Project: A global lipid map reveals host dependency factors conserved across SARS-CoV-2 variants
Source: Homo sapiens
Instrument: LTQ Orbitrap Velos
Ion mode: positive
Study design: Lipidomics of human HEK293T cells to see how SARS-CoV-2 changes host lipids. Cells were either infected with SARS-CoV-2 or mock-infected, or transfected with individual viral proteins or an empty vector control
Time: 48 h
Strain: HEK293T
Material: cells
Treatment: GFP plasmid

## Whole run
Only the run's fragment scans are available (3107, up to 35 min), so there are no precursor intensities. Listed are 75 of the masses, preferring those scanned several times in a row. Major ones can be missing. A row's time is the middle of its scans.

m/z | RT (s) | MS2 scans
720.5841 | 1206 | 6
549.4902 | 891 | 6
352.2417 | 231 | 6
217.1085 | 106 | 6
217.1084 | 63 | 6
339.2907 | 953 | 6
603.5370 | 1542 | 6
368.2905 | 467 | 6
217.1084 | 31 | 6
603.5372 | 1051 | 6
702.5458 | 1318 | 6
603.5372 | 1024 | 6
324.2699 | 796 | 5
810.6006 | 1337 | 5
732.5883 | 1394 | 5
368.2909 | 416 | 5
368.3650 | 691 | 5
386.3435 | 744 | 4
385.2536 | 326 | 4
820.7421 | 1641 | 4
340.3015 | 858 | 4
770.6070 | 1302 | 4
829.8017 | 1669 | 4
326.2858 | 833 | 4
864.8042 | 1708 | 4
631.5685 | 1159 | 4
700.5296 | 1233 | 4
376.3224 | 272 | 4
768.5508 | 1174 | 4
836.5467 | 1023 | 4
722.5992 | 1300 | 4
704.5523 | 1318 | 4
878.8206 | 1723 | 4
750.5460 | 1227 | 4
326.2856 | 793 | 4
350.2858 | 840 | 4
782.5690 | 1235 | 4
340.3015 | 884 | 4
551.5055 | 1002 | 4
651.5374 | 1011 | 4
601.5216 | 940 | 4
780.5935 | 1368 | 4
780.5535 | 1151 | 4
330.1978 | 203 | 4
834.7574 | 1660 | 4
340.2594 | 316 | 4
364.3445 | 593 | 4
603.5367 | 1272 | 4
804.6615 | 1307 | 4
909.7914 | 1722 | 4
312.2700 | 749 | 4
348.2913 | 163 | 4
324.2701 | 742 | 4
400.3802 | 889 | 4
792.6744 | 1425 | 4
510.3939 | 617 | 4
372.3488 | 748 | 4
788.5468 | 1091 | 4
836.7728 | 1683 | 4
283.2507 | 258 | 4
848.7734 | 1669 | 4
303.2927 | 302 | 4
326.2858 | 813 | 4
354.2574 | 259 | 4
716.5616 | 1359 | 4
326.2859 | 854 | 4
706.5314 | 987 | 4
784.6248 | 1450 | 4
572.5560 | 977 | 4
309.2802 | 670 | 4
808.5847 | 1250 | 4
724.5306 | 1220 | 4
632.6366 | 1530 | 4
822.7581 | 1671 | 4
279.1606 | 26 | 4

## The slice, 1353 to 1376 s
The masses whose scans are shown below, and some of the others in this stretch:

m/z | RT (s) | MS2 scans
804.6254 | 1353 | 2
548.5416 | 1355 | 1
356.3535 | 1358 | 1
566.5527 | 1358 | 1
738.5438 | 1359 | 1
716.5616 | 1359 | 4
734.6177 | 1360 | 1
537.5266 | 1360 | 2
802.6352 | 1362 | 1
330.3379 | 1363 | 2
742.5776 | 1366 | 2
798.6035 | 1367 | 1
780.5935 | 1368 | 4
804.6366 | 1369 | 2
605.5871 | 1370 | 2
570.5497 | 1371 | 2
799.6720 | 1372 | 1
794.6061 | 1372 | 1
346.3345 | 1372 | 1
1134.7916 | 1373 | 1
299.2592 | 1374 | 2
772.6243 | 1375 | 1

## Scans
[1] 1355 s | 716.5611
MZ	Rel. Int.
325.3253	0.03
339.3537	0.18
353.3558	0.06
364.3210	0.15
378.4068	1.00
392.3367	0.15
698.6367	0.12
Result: Ion formula probably C40H79NO7P+. This scan alone may not settle the call.

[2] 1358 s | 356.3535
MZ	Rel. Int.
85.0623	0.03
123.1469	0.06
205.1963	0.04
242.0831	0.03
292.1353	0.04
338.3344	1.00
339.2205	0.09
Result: Ion formula C22H46NO2+; adduct and structure open. Some main peaks are unassigned, so the spectrum may be mixed.

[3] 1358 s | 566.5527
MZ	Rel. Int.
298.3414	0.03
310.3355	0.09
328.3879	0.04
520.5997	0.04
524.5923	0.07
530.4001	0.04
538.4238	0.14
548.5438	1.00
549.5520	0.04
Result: Probably Cer 36:1;O2, C36H71NO3, as [M+H]+.
Peak assignments:
  548.5438 = C36H70NO2+ loss of H2O

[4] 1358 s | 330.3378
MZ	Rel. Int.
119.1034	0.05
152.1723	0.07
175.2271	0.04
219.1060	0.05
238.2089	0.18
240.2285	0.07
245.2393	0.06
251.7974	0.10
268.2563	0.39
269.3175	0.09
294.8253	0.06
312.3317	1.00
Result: Ion formula probably C20H44NO2+.

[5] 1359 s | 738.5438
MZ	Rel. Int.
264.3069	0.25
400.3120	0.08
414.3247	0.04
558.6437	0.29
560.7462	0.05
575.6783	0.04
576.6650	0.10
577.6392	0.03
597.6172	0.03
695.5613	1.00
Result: Ion formula C40H78NNaO7P+; adduct and structure open. This scan alone may not settle the call.

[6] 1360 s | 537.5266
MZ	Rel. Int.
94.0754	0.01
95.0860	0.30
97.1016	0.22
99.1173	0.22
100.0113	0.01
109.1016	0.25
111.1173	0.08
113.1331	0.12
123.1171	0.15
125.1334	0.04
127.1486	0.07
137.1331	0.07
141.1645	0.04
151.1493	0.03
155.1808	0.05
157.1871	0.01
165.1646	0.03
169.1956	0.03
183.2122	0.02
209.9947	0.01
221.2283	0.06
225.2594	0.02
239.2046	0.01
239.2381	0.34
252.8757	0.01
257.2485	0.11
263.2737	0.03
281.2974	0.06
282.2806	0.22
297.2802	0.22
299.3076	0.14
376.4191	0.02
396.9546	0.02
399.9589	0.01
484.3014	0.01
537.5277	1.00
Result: Ranked ion formulas (unconfirmed): C35H69O3+ 0.62. If right, neutral C35H68O3, [M+H]+. Under C35H69O3+: assigned ions: 297.2802 C19H37O2+, 263.2737 C19H35+, 257.2485 C16H33O2+, 239.2381 C16H31O+, 225.2594 C16H33+, 221.2283 C16H29+, 183.2122 C13H27+, 169.1956 C12H25+, 165.1646 C12H21+, 155.1808 C11H23+, 151.1493 C11H19+, 141.1645 C10H21+, 137.1331 C10H17+, 127.1486 C9H19+, 125.1334 C9H17+, 123.1171 C9H15+, 113.1331 C8H17+, 111.1173 C8H15+, 109.1016 C8H13+, 99.1173 C7H15+, 97.1016 C7H13+, 95.0860 C7H11+.

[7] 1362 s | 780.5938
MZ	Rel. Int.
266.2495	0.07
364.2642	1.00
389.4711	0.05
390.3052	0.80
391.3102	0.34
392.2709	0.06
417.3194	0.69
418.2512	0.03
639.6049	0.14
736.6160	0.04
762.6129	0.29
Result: Ion formula probably C45H83NO7P+.
Peak assignments:
  266.2495 = C17H32NO+
  364.2642 = C25H34NO+

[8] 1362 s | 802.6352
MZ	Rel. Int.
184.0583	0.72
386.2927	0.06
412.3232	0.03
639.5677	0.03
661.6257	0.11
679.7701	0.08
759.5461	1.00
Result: Ion formula probably C45H89NO8P+. This scan alone may not settle the call. Some main peaks are unassigned, so the spectrum may be mixed.

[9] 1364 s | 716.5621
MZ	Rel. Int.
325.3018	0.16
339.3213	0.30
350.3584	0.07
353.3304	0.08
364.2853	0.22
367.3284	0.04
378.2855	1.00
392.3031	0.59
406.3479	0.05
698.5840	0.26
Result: Ion formula probably C40H79NO7P+. This scan alone may not settle the call.

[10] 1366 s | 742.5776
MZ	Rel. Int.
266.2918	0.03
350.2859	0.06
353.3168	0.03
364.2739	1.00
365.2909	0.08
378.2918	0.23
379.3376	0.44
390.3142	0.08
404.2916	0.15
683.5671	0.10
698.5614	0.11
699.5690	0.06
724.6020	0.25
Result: Ion formula probably C42H81NO7P+. This scan alone may not settle the call.

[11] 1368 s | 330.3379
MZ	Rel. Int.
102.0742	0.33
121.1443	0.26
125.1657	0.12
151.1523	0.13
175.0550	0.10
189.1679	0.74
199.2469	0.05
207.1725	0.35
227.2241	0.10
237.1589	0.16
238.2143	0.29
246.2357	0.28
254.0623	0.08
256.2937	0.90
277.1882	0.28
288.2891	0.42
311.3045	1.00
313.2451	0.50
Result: Ion formula probably C20H44NO2+. Some main peaks are unassigned, so the spectrum may be mixed.

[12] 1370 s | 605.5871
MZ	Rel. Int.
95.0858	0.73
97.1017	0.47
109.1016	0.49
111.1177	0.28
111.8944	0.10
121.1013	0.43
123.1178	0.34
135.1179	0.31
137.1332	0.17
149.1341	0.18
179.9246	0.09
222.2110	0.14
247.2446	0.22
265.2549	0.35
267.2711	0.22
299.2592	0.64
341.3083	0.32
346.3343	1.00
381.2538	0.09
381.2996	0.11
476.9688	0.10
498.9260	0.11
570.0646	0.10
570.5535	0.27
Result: Reads as inorganic or metal-containing ion. This scan alone may not settle the call.

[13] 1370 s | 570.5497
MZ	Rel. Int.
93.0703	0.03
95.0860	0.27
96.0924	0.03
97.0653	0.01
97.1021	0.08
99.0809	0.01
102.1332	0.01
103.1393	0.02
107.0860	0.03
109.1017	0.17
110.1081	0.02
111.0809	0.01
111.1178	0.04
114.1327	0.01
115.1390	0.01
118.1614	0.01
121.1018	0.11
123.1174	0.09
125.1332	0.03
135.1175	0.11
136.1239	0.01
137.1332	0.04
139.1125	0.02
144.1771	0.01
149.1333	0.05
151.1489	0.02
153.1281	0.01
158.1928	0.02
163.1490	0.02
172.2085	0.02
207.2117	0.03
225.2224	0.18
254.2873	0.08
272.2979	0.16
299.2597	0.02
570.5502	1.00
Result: Ion formula probably C35H72NO4+. This scan alone may not settle the call.
Peak assignments:
  93.0703 = C7H9+
  95.0860 = C7H11+
  97.1021 = C7H13+
  99.0809 = C6H11O+
  107.0860 = C8H11+
  109.1017 = C8H13+
  111.0809 = C7H11O+
  111.1178 = C8H15+
  121.1018 = C9H13+
  123.1174 = C9H15+
  125.1332 = C9H17+
  135.1175 = C10H15+
  137.1332 = C10H17+
  139.1125 = C9H15O+
  149.1333 = C11H17+
  151.1489 = C11H19+
  153.1281 = C10H17O+
  163.1490 = C12H19+
  207.2117 = C15H27+
  225.2224 = C15H29O+
  299.2597 = C18H35O3+
  570.5502 = C35H72NO4+ (precursor)

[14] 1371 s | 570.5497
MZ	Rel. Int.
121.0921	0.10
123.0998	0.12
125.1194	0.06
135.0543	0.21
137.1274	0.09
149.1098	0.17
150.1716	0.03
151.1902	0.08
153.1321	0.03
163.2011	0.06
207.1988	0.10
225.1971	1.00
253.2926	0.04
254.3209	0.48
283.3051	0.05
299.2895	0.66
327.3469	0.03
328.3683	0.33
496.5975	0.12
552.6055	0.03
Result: Ion formula probably C35H72NO4+. This scan alone may not settle the call. Some main peaks are unassigned, so the spectrum may be mixed.

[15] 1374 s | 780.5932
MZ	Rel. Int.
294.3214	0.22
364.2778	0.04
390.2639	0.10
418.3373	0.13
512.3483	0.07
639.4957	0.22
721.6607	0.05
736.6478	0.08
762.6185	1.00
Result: Ion formula probably C45H83NO7P+. Some main peaks are unassigned, so the spectrum may be mixed.

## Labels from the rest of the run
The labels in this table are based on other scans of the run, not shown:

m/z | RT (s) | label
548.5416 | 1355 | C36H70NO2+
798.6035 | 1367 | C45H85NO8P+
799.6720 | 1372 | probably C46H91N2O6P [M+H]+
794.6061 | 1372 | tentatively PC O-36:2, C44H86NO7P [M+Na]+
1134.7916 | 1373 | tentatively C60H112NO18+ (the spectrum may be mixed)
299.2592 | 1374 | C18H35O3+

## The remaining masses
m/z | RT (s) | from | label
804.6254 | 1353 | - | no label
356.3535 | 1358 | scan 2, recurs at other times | probably C22H46NO2+ (the spectrum may be mixed) (perhaps background, or a peak's tail)
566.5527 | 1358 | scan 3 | likely Cer 36:1;O2, C36H71NO3 [M+H]+
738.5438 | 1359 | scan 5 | probably C40H78NNaO7P+
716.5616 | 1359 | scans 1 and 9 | tentatively C40H79NO7P+
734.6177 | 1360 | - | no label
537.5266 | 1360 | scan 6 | no label
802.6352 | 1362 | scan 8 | tentatively C45H89NO8P+ (the spectrum may be mixed)
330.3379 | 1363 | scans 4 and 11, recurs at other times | tentatively C20H44NO2+ (perhaps background, or a peak's tail)
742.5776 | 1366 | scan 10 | tentatively C42H81NO7P+
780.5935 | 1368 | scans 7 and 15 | tentatively C45H83NO7P+
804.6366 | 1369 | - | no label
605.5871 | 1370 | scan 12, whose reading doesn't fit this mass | no label
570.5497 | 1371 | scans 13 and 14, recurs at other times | tentatively C35H72NO4+ (perhaps background, or a peak's tail)
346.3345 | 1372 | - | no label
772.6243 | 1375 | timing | probably [M+H]+ of the molecule that gives 794.6061 (tentatively PC O-36:2)

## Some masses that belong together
- At 1372 s, 2 masses probably come from one molecule, tentatively PC O-36:2 (C44H86NO7P): 794.6061 [M+Na]+ and 772.6243 [M+H]+.